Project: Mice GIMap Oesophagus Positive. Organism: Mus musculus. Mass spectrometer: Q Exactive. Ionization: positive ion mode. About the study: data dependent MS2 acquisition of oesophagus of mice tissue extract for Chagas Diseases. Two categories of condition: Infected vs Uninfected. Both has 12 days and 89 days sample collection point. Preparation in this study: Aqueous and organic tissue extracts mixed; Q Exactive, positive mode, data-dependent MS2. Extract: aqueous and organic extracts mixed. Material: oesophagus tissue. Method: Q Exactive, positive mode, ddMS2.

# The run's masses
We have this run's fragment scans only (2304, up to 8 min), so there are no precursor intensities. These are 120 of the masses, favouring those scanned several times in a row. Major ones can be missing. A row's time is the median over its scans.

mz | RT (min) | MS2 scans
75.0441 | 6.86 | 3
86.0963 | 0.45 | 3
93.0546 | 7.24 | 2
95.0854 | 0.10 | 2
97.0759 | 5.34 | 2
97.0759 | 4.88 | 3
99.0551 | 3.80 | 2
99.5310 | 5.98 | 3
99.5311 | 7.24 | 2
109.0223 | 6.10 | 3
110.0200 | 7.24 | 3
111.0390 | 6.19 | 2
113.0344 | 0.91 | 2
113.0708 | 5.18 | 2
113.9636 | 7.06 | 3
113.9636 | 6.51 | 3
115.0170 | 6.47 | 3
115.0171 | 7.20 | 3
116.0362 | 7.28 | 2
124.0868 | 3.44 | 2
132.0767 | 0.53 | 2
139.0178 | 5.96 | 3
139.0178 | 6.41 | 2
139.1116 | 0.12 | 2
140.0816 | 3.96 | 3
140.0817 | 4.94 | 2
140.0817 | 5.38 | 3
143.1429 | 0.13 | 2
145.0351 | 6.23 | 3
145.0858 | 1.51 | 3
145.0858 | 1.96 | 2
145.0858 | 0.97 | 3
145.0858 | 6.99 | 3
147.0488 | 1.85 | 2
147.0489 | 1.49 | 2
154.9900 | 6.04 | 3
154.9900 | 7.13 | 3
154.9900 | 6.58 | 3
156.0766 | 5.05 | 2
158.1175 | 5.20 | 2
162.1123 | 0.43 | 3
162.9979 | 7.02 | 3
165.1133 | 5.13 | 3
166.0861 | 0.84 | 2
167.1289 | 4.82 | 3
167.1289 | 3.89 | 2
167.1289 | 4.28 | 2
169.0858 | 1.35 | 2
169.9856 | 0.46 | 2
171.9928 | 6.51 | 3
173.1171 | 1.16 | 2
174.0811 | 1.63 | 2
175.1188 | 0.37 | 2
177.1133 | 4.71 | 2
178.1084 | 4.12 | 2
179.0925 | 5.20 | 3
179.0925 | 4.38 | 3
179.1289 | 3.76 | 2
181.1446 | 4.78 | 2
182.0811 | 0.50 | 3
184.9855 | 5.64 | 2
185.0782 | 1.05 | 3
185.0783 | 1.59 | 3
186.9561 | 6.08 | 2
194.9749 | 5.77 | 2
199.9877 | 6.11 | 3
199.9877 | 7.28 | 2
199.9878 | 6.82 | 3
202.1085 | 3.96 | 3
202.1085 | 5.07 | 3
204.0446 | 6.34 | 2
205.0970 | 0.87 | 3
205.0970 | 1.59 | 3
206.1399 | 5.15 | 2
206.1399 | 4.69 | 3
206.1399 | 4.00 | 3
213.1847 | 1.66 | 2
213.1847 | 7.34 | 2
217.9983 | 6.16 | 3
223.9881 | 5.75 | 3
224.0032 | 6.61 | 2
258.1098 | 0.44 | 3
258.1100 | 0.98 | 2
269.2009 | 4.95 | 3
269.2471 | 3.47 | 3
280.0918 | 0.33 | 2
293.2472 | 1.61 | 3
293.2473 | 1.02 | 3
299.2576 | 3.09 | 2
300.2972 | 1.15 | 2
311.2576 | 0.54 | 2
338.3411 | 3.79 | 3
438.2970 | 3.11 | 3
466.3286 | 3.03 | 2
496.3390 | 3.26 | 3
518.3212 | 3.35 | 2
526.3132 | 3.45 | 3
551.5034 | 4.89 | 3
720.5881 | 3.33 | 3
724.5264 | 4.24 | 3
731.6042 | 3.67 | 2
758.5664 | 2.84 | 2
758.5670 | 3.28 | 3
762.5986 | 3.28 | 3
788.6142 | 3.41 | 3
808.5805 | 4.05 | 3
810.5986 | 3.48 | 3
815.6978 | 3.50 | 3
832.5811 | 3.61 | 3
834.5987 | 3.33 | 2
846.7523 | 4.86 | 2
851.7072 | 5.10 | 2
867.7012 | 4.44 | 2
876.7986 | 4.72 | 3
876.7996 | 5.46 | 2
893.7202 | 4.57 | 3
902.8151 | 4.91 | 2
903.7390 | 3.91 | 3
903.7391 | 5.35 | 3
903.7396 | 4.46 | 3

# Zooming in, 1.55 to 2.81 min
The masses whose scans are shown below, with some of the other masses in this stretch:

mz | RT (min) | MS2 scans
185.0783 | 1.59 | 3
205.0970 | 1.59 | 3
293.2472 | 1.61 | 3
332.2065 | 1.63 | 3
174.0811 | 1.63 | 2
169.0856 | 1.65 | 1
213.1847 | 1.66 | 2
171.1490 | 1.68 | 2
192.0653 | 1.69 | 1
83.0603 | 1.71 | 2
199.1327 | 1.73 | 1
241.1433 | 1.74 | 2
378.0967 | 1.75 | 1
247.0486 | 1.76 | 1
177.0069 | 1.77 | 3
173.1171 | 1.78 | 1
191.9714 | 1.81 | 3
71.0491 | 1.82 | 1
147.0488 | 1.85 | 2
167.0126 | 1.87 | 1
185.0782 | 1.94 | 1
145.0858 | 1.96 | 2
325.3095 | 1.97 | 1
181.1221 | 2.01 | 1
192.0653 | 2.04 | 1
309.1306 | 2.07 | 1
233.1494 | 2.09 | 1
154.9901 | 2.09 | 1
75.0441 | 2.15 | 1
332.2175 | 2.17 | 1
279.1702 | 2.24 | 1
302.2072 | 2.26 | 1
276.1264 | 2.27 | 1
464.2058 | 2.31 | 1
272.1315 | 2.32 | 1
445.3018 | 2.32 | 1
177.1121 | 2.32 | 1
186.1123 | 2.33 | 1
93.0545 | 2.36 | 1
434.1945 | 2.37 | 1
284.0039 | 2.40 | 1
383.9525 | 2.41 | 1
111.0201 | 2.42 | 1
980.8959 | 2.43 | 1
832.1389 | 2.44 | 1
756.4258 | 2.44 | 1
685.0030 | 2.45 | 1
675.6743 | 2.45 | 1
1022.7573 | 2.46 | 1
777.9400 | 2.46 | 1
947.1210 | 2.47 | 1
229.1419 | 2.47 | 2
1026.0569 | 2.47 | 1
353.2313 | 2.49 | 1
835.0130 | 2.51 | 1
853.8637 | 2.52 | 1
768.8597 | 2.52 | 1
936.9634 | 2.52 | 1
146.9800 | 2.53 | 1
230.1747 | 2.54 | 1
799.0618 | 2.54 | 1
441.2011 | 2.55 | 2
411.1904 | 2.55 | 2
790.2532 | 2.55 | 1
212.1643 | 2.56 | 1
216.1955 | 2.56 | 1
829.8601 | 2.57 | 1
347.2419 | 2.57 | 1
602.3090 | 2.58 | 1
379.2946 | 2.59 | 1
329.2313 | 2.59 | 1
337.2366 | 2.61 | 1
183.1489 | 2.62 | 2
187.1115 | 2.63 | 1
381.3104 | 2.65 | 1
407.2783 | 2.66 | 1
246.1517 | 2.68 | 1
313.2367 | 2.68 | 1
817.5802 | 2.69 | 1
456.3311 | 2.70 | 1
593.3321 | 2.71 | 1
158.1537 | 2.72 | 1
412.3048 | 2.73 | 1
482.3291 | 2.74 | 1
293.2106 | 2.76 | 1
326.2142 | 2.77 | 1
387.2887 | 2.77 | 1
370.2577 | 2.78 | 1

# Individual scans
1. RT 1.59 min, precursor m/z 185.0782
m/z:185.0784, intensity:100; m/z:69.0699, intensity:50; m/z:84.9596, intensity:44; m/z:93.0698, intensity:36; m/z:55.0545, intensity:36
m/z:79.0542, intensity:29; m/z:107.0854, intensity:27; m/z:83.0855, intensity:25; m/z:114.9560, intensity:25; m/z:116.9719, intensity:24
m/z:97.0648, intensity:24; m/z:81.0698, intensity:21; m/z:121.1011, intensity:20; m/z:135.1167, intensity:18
Fragments with one fitting formula: 83.0855 C6H11+, 69.0699 C5H9+, 55.0545 C4H7+.

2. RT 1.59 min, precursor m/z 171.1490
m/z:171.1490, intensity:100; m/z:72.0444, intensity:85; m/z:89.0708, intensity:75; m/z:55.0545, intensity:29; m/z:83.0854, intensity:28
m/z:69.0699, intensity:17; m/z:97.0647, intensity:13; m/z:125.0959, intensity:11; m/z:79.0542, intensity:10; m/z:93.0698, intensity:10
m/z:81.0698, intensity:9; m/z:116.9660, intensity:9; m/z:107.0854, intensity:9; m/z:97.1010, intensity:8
Likely formula C9H18N2O ([M+H]+, ion C9H19N2O+).
Assigned peaks: 55.0545 C4H7+; 69.0699 C5H9+; 72.0444 C3H6NO+ loss of C6H13N; 79.0542 C6H7+; 81.0698 C6H9+ loss of C3H10N2O; 83.0854 C6H11+ loss of C3H8N2O; 89.0708 C3H9N2O+ loss of C6H10; 93.0698 C7H9+; 97.0647 C6H9O+ loss of C3H10N2; 97.1010 C7H13+ loss of C2H6N2O; 107.0854 C8H11+; 125.0959 C8H13O+ loss of CH6N2; 171.1490 C9H19N2O+ (precursor)
Candidates for C9H18N2O [M+H]+, with the chance of each: 3-Cyclohexyl-1,1-dimethylurea, CN(C)C(=O)NC1CCCCC1 (0.30); none of these (0.70)

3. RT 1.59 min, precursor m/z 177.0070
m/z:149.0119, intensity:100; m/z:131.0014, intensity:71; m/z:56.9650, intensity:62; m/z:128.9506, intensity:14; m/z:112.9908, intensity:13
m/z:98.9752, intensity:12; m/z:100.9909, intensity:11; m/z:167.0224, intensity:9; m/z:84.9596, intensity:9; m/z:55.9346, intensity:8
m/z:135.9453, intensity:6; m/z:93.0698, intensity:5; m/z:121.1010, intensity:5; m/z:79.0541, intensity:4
Reads as calcium adduct ion (CaC4H9O5+).

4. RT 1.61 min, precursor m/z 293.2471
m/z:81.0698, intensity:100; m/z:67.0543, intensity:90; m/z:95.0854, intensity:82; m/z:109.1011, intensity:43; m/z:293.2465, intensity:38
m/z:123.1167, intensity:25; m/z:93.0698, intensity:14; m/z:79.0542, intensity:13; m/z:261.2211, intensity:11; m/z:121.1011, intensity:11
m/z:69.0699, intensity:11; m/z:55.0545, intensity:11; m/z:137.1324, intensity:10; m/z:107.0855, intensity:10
Tentatively the lipid FA 18:3 methyl ester (C19H32O2, [M+H]+).
Assigned peaks: 55.0545 C4H7+; 67.0543 C5H7+; 69.0699 C5H9+; 79.0542 C6H7+; 81.0698 C6H9+; 93.0698 C7H9+; 95.0854 C7H11+; 107.0855 C8H11+; 109.1011 C8H13+; 121.1011 C9H13+; 123.1167 C9H15+; 137.1324 C10H17+; 261.2211 C18H29O+ loss of CH4O; 293.2465 C19H33O2+ (precursor)

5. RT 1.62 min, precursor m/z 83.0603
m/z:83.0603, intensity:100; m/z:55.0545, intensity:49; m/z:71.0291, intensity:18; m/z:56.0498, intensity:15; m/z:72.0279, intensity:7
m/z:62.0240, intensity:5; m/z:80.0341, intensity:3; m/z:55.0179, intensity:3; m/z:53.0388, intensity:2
Ion formula C4H7N2+; adduct and structure open. This scan alone may not settle the call.

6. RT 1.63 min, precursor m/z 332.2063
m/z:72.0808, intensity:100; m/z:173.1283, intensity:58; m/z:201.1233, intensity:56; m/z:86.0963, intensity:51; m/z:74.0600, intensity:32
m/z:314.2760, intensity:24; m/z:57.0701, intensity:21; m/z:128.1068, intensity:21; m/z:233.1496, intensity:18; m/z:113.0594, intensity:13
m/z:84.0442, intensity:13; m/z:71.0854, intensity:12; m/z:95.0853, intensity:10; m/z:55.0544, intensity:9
Ion formula probably C16H30NO6+. The call may need more than this one scan.
Assigned peaks: 55.0544 C4H7+; 57.0701 C4H9+; 71.0854 C5H11+; 72.0808 C4H10N+; 74.0600 C3H8NO+; 84.0442 C4H6NO+; 86.0963 C5H12N+; 95.0853 C7H11+; 113.0594 C6H9O2+; 128.1068 C7H14NO+

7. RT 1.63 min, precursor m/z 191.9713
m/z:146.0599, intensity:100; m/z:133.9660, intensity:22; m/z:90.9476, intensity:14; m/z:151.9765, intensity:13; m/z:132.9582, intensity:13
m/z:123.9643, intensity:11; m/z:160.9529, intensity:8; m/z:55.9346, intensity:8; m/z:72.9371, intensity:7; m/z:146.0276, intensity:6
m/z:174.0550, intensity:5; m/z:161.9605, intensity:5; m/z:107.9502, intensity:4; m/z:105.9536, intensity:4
Likely inorganic or metal-containing ion.

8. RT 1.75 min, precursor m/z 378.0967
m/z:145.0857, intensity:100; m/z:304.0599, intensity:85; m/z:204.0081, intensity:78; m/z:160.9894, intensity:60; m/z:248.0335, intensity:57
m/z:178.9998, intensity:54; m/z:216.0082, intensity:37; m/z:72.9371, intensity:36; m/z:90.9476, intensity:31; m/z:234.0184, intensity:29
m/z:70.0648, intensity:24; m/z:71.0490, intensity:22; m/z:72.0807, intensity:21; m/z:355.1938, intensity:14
Fragments with one fitting formula: 145.0857 C7H13O3+, 72.0807 C4H10N+, 71.0490 C4H7O+, 70.0648 C4H8N+. Candidate ion formulas, none certain: C13H20N3O8S+ 0.16.

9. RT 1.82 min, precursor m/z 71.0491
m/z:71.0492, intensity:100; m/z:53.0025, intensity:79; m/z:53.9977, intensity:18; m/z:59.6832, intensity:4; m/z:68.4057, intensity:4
Ion formula C4H7O+; adduct and structure open. May be an in-source fragment.

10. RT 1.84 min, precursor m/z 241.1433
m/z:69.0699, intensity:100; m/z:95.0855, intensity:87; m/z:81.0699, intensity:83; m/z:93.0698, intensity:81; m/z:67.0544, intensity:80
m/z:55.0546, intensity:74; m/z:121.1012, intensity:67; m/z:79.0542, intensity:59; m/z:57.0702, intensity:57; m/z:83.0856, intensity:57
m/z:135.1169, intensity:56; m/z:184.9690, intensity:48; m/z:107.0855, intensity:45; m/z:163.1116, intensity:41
Precursor loses C6H10O4 to 95.0855. Fragments with one fitting formula: 163.1116 C11H15O+, 135.1169 C10H15+, 121.1012 C9H13+, 107.0855 C8H11+, 95.0855 C7H11+, 93.0698 C7H9+, 83.0856 C6H11+, 81.0699 C6H9+, 79.0542 C6H7+, 69.0699 C5H9+, 67.0544 C5H7+, 57.0702 C4H9+, 55.0546 C4H7+.

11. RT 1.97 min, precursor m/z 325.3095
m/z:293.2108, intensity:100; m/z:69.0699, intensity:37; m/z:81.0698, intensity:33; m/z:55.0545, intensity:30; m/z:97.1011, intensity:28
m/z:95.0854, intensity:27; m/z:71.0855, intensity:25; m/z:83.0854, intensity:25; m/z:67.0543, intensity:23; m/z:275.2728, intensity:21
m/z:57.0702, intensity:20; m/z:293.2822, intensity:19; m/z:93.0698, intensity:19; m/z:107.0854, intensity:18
Ion formula C21H41O2+; adduct and structure open.
Assigned peaks: 55.0545 C4H7+; 57.0702 C4H9+; 67.0543 C5H7+; 69.0699 C5H9+; 71.0855 C5H11+; 81.0698 C6H9+; 83.0854 C6H11+; 93.0698 C7H9+; 95.0854 C7H11+; 97.1011 C7H13+; 107.0854 C8H11+; 275.2728 C20H35+

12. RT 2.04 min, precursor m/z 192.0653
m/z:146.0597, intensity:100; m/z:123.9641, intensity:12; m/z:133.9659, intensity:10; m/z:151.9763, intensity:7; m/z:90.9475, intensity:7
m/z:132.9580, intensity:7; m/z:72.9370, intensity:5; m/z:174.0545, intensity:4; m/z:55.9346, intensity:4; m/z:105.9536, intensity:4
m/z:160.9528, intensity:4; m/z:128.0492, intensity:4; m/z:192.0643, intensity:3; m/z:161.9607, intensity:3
Tentatively 5-hydroxyindole-3-acetic acid, O=C(O)Cc1c[nH]c2ccc(O)cc12 or a related isomer (C10H9NO3, [M+H]+).
Assigned peaks: 146.0597 C9H8NO+ loss of CH2O2; 174.0545 C10H8NO2+ loss of H2O; 192.0643 C10H10NO3+ (precursor)
Candidates for C10H9NO3 [M+H]+, with the chance of each: 5-hydroxyindole-3-acetic acid, O=C(O)Cc1c[nH]c2ccc(O)cc12 (0.36); (2-oxo-2,3-dihydro-1H-indol-3-yl)acetic acid, O=C(O)CC1C(O)=Nc2ccccc21 (0.07); none of these (0.57)

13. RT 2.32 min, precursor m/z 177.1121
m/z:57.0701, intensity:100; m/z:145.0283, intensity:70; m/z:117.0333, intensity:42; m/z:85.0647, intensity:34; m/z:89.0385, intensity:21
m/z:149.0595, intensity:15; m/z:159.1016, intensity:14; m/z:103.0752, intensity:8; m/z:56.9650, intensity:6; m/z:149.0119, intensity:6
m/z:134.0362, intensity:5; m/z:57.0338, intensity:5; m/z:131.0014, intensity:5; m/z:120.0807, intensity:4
Likely formula C8H16O4 ([M+H]+, ion C8H17O4+).
Assigned peaks: 57.0338 C3H5O+; 57.0701 C4H9+; 85.0647 C5H9O+ loss of C3H8O3; 89.0385 C7H5+; 103.0752 C5H11O2+ loss of C3H6O2; 159.1016 C8H15O3+ loss of H2O

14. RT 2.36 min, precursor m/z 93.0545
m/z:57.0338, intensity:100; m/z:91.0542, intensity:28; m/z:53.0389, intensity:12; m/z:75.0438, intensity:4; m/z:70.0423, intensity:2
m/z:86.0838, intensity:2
[M+H]+ of C3H8O3; best candidate, uncertain: Glycerol, OCC(O)CO. Likely class: Organooxygen compounds.
Assigned peaks: 57.0338 C3H5O+ loss of 2 H2O
Candidates for C3H8O3 [M+H]+, with the chance of each: Glycerol, OCC(O)CO (0.70); none of these (0.30)

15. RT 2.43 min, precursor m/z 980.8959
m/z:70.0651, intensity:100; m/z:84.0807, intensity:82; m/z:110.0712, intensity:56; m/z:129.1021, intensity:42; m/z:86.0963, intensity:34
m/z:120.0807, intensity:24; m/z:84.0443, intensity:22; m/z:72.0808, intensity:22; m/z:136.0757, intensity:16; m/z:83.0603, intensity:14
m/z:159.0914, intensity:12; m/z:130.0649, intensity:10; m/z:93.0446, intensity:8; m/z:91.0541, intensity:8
Fragments with one fitting formula: 159.0914 C10H11N2+, 136.0757 C8H10NO+, 130.0649 C9H8N+, 129.1021 C6H13N2O+, 120.0807 C8H10N+, 110.0712 C5H8N3+, 93.0446 C5H5N2+, 91.0541 C7H7+, 86.0963 C5H12N+, 84.0807 C5H10N+, 84.0443 C4H6NO+, 83.0603 C4H7N2+, 72.0808 C4H10N+, 70.0651 C4H8N+.

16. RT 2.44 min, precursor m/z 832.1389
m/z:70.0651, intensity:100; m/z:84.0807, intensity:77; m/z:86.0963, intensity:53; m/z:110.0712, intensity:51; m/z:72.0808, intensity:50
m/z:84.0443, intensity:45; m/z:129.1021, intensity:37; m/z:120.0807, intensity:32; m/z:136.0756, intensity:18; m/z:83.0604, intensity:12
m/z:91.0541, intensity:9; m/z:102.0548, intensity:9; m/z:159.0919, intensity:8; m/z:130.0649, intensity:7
Fragments with one fitting formula: 159.0919 C10H11N2+, 136.0756 C8H10NO+, 130.0649 C9H8N+, 129.1021 C6H13N2O+, 120.0807 C8H10N+, 110.0712 C5H8N3+, 102.0548 C4H8NO2+, 91.0541 C7H7+, 86.0963 C5H12N+, 84.0807 C5H10N+, 84.0443 C4H6NO+, 83.0604 C4H7N2+, 72.0808 C4H10N+, 70.0651 C4H8N+.

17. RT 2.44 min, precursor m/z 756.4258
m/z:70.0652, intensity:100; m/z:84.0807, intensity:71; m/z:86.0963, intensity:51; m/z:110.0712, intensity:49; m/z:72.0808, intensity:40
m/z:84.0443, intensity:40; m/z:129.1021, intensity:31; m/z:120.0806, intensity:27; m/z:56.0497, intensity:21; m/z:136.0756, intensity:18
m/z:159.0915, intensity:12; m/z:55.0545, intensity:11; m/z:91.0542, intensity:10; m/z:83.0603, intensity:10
Fragments with one fitting formula: 159.0915 C10H11N2+, 136.0756 C8H10NO+, 129.1021 C6H13N2O+, 120.0806 C8H10N+, 110.0712 C5H8N3+, 91.0542 C7H7+, 86.0963 C5H12N+, 84.0807 C5H10N+, 84.0443 C4H6NO+, 83.0603 C4H7N2+, 72.0808 C4H10N+, 70.0652 C4H8N+, 56.0497 C3H6N+, 55.0545 C4H7+. Candidate ion formulas, none certain: C37H62N3O13+ 0.18.

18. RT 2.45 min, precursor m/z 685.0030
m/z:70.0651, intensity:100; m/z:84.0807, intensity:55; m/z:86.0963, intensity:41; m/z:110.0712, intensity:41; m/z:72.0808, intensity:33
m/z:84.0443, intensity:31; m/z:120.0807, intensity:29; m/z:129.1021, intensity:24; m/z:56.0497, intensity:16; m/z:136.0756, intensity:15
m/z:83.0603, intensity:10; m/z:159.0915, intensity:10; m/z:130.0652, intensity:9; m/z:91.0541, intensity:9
Fragments with one fitting formula: 159.0915 C10H11N2+, 136.0756 C8H10NO+, 130.0652 C9H8N+, 129.1021 C6H13N2O+, 120.0807 C8H10N+, 110.0712 C5H8N3+, 91.0541 C7H7+, 86.0963 C5H12N+, 84.0807 C5H10N+, 84.0443 C4H6NO+, 83.0603 C4H7N2+, 72.0808 C4H10N+, 70.0651 C4H8N+, 56.0497 C3H6N+.

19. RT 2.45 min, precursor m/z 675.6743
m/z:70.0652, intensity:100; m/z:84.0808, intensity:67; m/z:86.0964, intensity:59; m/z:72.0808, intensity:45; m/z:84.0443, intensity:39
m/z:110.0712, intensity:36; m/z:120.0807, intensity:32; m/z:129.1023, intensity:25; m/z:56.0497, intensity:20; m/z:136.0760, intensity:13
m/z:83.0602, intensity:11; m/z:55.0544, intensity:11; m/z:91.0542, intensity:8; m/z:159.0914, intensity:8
Fragments with one fitting formula: 159.0914 C10H11N2+, 136.0760 C8H10NO+, 129.1023 C6H13N2O+, 120.0807 C8H10N+, 110.0712 C5H8N3+, 91.0542 C7H7+, 86.0964 C5H12N+, 84.0808 C5H10N+, 84.0443 C4H6NO+, 83.0602 C4H7N2+, 72.0808 C4H10N+, 70.0652 C4H8N+, 56.0497 C3H6N+, 55.0544 C4H7+. Candidate ion formulas, none certain: C44H87N2O2+ 0.45.

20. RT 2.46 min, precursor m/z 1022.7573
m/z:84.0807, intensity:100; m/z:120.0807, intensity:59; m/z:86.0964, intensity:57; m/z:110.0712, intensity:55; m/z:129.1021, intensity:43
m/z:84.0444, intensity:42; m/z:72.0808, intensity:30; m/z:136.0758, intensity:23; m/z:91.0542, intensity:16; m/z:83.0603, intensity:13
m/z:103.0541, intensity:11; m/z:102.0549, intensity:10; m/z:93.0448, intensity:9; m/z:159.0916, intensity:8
Fragments with one fitting formula: 159.0916 C10H11N2+, 136.0758 C8H10NO+, 129.1021 C6H13N2O+, 120.0807 C8H10N+, 110.0712 C5H8N3+, 103.0541 C8H7+, 102.0549 C4H8NO2+, 93.0448 C5H5N2+, 91.0542 C7H7+, 86.0964 C5H12N+, 84.0807 C5H10N+, 84.0444 C4H6NO+, 83.0603 C4H7N2+, 72.0808 C4H10N+.

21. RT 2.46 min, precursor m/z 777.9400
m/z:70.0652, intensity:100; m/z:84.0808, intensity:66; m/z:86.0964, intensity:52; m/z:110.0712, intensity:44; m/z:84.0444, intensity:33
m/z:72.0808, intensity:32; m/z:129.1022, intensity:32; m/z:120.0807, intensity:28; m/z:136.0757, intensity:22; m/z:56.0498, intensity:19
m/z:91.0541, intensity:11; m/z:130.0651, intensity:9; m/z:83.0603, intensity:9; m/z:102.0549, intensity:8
Fragments with one fitting formula: 136.0757 C8H10NO+, 130.0651 C9H8N+, 129.1022 C6H13N2O+, 120.0807 C8H10N+, 110.0712 C5H8N3+, 102.0549 C4H8NO2+, 91.0541 C7H7+, 86.0964 C5H12N+, 84.0808 C5H10N+, 84.0444 C4H6NO+, 83.0603 C4H7N2+, 72.0808 C4H10N+, 70.0652 C4H8N+, 56.0498 C3H6N+.

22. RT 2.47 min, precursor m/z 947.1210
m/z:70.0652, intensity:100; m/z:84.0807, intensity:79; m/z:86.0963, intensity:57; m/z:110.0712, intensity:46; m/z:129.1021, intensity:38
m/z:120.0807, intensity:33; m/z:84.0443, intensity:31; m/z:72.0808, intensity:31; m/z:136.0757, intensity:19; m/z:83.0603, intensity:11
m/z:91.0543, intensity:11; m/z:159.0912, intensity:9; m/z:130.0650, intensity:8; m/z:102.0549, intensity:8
Fragments with one fitting formula: 159.0912 C10H11N2+, 136.0757 C8H10NO+, 130.0650 C9H8N+, 129.1021 C6H13N2O+, 120.0807 C8H10N+, 110.0712 C5H8N3+, 102.0549 C4H8NO2+, 91.0543 C7H7+, 86.0963 C5H12N+, 84.0807 C5H10N+, 84.0443 C4H6NO+, 83.0603 C4H7N2+, 72.0808 C4H10N+, 70.0652 C4H8N+.

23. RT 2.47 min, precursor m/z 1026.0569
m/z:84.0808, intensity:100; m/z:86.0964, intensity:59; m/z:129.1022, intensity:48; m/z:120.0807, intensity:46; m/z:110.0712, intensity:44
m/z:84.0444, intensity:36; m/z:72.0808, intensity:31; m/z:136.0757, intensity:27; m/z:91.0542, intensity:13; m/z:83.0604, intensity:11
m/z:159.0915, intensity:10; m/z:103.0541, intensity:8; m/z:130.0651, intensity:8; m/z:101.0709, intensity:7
Fragments with one fitting formula: 159.0915 C10H11N2+, 136.0757 C8H10NO+, 130.0651 C9H8N+, 129.1022 C6H13N2O+, 120.0807 C8H10N+, 110.0712 C5H8N3+, 103.0541 C8H7+, 101.0709 C4H9N2O+, 91.0542 C7H7+, 86.0964 C5H12N+, 84.0808 C5H10N+, 84.0444 C4H6NO+, 83.0604 C4H7N2+, 72.0808 C4H10N+.

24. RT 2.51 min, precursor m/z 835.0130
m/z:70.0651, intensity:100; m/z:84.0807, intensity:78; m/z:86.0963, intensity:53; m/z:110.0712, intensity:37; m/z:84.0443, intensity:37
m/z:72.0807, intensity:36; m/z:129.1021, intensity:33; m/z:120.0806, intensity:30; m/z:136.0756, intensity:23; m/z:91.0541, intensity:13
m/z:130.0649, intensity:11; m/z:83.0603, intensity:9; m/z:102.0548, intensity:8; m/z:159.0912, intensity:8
Fragments with one fitting formula: 159.0912 C10H11N2+, 136.0756 C8H10NO+, 130.0649 C9H8N+, 129.1021 C6H13N2O+, 120.0806 C8H10N+, 110.0712 C5H8N3+, 102.0548 C4H8NO2+, 91.0541 C7H7+, 86.0963 C5H12N+, 84.0807 C5H10N+, 84.0443 C4H6NO+, 83.0603 C4H7N2+, 72.0807 C4H10N+, 70.0651 C4H8N+.

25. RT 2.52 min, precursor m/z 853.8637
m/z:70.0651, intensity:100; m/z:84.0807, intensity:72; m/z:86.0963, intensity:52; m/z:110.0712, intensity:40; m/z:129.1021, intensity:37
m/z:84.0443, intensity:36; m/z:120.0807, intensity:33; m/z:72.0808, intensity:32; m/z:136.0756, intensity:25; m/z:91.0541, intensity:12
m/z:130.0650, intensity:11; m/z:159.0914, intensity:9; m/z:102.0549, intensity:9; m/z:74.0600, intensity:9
Fragments with one fitting formula: 159.0914 C10H11N2+, 136.0756 C8H10NO+, 130.0650 C9H8N+, 129.1021 C6H13N2O+, 120.0807 C8H10N+, 110.0712 C5H8N3+, 102.0549 C4H8NO2+, 91.0541 C7H7+, 86.0963 C5H12N+, 84.0807 C5H10N+, 84.0443 C4H6NO+, 74.0600 C3H8NO+, 72.0808 C4H10N+, 70.0651 C4H8N+.

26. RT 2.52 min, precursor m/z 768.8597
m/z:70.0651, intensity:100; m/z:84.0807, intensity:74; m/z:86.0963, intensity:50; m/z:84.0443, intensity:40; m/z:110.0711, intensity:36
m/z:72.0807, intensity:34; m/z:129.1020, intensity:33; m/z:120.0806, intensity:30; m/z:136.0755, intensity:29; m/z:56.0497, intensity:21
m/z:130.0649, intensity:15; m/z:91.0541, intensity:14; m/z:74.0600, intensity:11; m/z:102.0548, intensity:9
Fragments with one fitting formula: 136.0755 C8H10NO+, 130.0649 C9H8N+, 129.1020 C6H13N2O+, 120.0806 C8H10N+, 110.0711 C5H8N3+, 102.0548 C4H8NO2+, 91.0541 C7H7+, 86.0963 C5H12N+, 84.0807 C5H10N+, 84.0443 C4H6NO+, 74.0600 C3H8NO+, 72.0807 C4H10N+, 70.0651 C4H8N+, 56.0497 C3H6N+.

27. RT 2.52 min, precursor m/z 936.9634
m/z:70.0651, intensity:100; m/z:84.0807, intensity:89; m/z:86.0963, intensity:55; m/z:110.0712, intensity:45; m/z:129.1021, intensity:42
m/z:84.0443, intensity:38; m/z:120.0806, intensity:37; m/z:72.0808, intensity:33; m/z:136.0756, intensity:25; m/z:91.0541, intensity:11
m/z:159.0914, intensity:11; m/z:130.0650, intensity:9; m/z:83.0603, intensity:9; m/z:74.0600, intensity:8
Fragments with one fitting formula: 159.0914 C10H11N2+, 136.0756 C8H10NO+, 130.0650 C9H8N+, 129.1021 C6H13N2O+, 120.0806 C8H10N+, 110.0712 C5H8N3+, 91.0541 C7H7+, 86.0963 C5H12N+, 84.0807 C5H10N+, 84.0443 C4H6NO+, 83.0603 C4H7N2+, 74.0600 C3H8NO+, 72.0808 C4H10N+, 70.0651 C4H8N+.

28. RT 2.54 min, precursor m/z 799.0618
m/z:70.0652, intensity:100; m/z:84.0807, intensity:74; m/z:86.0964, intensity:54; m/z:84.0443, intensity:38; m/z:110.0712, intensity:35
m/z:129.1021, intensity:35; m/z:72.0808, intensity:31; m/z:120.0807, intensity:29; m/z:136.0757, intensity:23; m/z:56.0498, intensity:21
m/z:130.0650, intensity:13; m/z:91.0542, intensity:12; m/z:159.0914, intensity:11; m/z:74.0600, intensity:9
Fragments with one fitting formula: 159.0914 C10H11N2+, 136.0757 C8H10NO+, 130.0650 C9H8N+, 129.1021 C6H13N2O+, 120.0807 C8H10N+, 110.0712 C5H8N3+, 91.0542 C7H7+, 86.0964 C5H12N+, 84.0807 C5H10N+, 84.0443 C4H6NO+, 74.0600 C3H8NO+, 72.0808 C4H10N+, 70.0652 C4H8N+, 56.0498 C3H6N+.

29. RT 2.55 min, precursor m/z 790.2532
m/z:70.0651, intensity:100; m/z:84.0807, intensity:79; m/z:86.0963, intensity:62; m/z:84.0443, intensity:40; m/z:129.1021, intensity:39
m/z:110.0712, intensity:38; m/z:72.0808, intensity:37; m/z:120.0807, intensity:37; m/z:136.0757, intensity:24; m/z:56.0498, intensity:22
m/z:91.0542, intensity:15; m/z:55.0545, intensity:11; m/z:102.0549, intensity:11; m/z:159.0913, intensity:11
Fragments with one fitting formula: 159.0913 C10H11N2+, 136.0757 C8H10NO+, 129.1021 C6H13N2O+, 120.0807 C8H10N+, 110.0712 C5H8N3+, 102.0549 C4H8NO2+, 91.0542 C7H7+, 86.0963 C5H12N+, 84.0807 C5H10N+, 84.0443 C4H6NO+, 72.0808 C4H10N+, 70.0651 C4H8N+, 56.0498 C3H6N+, 55.0545 C4H7+.

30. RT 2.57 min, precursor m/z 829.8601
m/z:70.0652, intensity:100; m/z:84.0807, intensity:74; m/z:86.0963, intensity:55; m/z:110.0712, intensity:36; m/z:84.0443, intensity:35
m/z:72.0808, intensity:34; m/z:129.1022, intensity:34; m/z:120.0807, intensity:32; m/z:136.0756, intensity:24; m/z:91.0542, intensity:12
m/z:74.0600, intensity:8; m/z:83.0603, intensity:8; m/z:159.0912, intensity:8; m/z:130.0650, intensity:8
Fragments with one fitting formula: 159.0912 C10H11N2+, 136.0756 C8H10NO+, 130.0650 C9H8N+, 129.1022 C6H13N2O+, 120.0807 C8H10N+, 110.0712 C5H8N3+, 91.0542 C7H7+, 86.0963 C5H12N+, 84.0807 C5H10N+, 84.0443 C4H6NO+, 83.0603 C4H7N2+, 74.0600 C3H8NO+, 72.0808 C4H10N+, 70.0652 C4H8N+.

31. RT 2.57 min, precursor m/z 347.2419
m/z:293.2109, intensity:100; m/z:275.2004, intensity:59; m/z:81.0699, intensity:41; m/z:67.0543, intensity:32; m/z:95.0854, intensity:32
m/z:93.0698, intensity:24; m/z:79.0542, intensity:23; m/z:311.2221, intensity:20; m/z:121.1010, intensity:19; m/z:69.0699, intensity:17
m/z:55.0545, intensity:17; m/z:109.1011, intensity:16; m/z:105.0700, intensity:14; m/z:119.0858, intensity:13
Likely formula C18H34O6 ([M+H]+, ion C18H35O6+). Likely class: Fatty Acyls.
Assigned peaks: 55.0545 C4H7+; 67.0543 C5H7+; 69.0699 C5H9+; 79.0542 C6H7+; 81.0699 C6H9+; 93.0698 C7H9+; 95.0854 C7H11+; 105.0700 C8H9+; 109.1011 C8H13+; 119.0858 C9H11+; 121.1010 C9H13+; 275.2004 C18H27O2+; 293.2109 C18H29O3+ loss of 3 H2O; 311.2221 C18H31O4+ loss of 2 H2O

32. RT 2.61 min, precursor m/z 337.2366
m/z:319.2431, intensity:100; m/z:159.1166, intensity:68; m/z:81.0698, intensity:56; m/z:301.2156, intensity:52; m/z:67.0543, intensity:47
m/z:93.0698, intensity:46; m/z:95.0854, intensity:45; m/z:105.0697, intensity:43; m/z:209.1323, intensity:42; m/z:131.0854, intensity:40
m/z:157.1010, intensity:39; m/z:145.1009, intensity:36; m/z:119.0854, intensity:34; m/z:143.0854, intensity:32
Ion formula C20H33O4+; adduct and structure open.
Assigned peaks: 67.0543 C5H7+; 81.0698 C6H9+; 93.0698 C7H9+; 95.0854 C7H11+; 105.0697 C8H9+; 119.0854 C9H11+; 131.0854 C10H11+; 143.0854 C11H11+; 145.1009 C11H13+; 157.1010 C12H13+; 159.1166 C12H15+; 301.2156 C20H29O2+ loss of 2 H2O

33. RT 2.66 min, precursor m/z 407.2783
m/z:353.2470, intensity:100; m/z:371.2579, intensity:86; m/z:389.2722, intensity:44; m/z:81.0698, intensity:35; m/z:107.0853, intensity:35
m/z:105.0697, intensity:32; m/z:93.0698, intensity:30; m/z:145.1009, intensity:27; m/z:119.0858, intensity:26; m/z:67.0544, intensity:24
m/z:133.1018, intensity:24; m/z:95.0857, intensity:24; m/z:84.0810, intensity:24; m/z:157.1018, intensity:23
Precursor loses 2 H2O to 371.2579, 3 H2O to 353.2470. Fragments with one fitting formula: 145.1009 C11H13+, 119.0858 C9H11+, 107.0853 C8H11+, 105.0697 C8H9+, 95.0857 C7H11+, 93.0698 C7H9+, 84.0810 C5H10N+, 81.0698 C6H9+, 67.0544 C5H7+.

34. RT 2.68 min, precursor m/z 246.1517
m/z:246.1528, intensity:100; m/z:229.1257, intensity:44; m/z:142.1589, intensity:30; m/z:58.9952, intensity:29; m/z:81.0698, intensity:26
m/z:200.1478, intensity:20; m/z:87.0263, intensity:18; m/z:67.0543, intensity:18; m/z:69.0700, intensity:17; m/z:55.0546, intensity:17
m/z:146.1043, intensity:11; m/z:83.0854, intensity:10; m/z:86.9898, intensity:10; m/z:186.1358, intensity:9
[M+H]+ of C12H23NO2S; best candidate, uncertain: 2-octyl-1,3-thiazolidine-4-carboxylic acid, CCCCCCCCC1NC(C(=O)O)CS1. Likely class: Carboxylic acids and derivatives.
Assigned peaks: 55.0546 C4H7+; 58.9952 C2H3S+; 67.0543 C5H7+; 69.0700 C5H9+; 81.0698 C6H9+; 83.0854 C6H11+; 86.9898 C3H3OS+; 87.0263 C4H7S+; 142.1589 C9H20N+; 229.1257 C12H21O2S+ loss of NH3; 246.1528 C12H24NO2S+ (precursor)
Candidates for C12H23NO2S [M+H]+, with the chance of each: 2-octyl-1,3-thiazolidine-4-carboxylic acid, CCCCCCCCC1NC(C(=O)O)CS1 (0.69); none of these (0.31)

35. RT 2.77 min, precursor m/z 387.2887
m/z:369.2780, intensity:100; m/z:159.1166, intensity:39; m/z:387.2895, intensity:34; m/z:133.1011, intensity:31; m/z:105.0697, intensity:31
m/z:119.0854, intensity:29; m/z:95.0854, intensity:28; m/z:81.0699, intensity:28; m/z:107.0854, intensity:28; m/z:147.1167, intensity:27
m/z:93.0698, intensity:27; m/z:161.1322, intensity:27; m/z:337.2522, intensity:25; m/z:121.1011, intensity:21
Likely COC(=O)CCC(C)C1CCC2C3C(O)C(O)C4CC(O)CCC4(C)C3CCC12C or a close isomer (C25H42O5, [M+H-2H2O]+).
Assigned peaks: 81.0699 C6H9+; 93.0698 C7H9+; 95.0854 C7H11+; 105.0697 C8H9+; 107.0854 C8H11+; 119.0854 C9H11+; 121.1011 C9H13+; 133.1011 C10H13+; 147.1167 C11H15+; 159.1166 C12H15+; 161.1322 C12H17+; 337.2522 C24H33O+; 369.2780 C25H37O2+ loss of H2O; 387.2895 C25H39O3+ (precursor)
Candidates, with the chance of each: COC(=O)CCC(C)C1CCC2C3C(O)C(O)C4CC(O)CCC4(C)C3CCC12C as [M+H-2H2O]+ (0.23); COC(=O)CCC(C)C1CCC2C3C(O)CC4(O)CC(O)CCC4(C)C3CCC12C as [M+H-2H2O]+ (0.08); COC(=O)CCC(C)C1CCC2C3CC(=O)C4CC(O)CCC4(C)C3CCC12C as [M+H-H2O]+ (0.04); none of these (0.65)

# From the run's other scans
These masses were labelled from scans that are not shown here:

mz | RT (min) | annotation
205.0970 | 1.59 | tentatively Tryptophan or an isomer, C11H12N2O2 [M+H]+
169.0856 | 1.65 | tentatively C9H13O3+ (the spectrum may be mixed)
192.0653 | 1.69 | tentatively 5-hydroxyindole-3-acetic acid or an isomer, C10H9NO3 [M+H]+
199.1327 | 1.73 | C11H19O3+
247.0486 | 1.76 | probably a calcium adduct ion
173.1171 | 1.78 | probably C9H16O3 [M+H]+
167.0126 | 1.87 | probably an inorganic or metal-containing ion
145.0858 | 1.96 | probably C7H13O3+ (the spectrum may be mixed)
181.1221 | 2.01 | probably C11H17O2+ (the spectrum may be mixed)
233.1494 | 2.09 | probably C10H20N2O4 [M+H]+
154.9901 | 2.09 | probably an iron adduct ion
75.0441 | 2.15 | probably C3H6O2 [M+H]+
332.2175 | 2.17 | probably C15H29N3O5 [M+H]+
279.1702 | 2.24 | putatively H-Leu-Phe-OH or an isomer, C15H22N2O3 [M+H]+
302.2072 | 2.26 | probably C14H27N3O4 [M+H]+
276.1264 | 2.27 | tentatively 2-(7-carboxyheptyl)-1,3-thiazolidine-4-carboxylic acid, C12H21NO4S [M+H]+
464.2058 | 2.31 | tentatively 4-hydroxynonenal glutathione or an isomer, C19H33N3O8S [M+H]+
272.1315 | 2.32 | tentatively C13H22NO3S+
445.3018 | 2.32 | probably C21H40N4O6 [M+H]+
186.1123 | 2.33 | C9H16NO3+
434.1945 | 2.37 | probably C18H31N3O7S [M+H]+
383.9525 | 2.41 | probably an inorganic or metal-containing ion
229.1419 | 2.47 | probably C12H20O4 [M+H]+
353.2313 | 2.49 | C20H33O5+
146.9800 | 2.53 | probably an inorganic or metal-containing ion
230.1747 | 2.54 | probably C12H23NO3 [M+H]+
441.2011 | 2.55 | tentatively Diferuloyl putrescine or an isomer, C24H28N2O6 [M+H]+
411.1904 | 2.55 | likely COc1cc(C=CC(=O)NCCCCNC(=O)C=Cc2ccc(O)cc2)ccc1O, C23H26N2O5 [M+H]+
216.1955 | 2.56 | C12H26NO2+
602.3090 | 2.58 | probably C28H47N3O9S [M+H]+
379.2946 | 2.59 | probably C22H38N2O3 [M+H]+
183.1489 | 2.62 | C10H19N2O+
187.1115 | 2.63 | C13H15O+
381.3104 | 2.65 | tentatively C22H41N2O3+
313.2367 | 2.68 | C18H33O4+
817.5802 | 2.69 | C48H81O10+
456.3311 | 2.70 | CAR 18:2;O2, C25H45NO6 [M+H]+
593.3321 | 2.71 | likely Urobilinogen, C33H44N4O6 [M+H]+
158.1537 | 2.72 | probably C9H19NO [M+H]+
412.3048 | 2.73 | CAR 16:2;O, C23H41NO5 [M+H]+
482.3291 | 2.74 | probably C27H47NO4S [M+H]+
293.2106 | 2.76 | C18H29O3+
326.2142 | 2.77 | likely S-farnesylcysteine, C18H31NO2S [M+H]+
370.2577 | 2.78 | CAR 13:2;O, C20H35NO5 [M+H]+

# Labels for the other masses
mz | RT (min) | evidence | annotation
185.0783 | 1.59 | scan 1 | unknown
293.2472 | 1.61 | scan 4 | tentatively FA 18:3 methyl ester, C19H32O2 [M+H]+
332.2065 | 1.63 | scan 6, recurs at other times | tentatively C16H30NO6+ (perhaps background, or a peak's tail)
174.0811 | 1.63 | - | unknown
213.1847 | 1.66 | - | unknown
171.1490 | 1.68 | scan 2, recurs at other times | probably C9H18N2O [M+H]+ (perhaps background, or a peak's tail)
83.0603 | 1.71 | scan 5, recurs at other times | probably C4H7N2+ (perhaps background, or a peak's tail)
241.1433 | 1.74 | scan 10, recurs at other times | unknown (perhaps background, or a peak's tail)
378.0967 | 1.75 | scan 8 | unknown
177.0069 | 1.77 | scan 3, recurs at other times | probably a calcium adduct ion (perhaps background, or a peak's tail)
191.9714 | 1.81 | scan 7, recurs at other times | probably an inorganic or metal-containing ion (perhaps background, or a peak's tail)
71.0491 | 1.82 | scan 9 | probably C4H7O+
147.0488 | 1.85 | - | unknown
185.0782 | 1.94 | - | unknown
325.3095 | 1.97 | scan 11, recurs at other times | C21H41O2+ (perhaps background, or a peak's tail)
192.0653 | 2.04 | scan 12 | tentatively 5-hydroxyindole-3-acetic acid or an isomer, C10H9NO3 [M+H]+
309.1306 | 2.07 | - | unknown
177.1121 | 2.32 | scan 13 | probably C8H16O4 [M+H]+
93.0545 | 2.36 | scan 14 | tentatively Glycerol, C3H8O3 [M+H]+
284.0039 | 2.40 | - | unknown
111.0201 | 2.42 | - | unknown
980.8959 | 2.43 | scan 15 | unknown
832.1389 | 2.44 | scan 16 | unknown
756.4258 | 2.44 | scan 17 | unknown
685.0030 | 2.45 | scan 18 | unknown
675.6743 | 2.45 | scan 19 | unknown
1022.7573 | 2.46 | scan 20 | unknown
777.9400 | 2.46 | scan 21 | unknown
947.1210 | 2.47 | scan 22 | unknown
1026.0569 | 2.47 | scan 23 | unknown
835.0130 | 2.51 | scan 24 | unknown
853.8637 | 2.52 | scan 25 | unknown
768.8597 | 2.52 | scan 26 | unknown
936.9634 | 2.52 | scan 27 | unknown
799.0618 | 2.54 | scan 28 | unknown
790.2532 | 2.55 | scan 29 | unknown
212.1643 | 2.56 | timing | probably [M+H-H2O]+ of the molecule that gives 230.1747 (C12H23NO3)
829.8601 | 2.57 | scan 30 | unknown
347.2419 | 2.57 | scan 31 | probably C18H34O6 [M+H]+
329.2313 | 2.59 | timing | probably [M+H-H2O]+ of the molecule that gives 347.2419 (C18H34O6)
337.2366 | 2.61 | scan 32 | C20H33O4+
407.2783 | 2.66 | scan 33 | unknown
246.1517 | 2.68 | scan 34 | tentatively 2-octyl-1,3-thiazolidine-4-carboxylic acid, C12H23NO2S [M+H]+
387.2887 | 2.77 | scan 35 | likely COC(=O)CCC(C)C1CCC2C3C(O)C(O)C4CC(O)CCC4(C)C3CCC12C or an isomer, C25H42O5 [M+H-2H2O]+

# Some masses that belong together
- At 2.54 min, 2 masses probably come from one molecule, C12H23NO3: 230.1747 [M+H]+ and 212.1643 [M+H-H2O]+.
- At 2.57 min, 2 masses probably come from one molecule, C18H34O6: 347.2419 [M+H]+ and 329.2313 [M+H-H2O]+.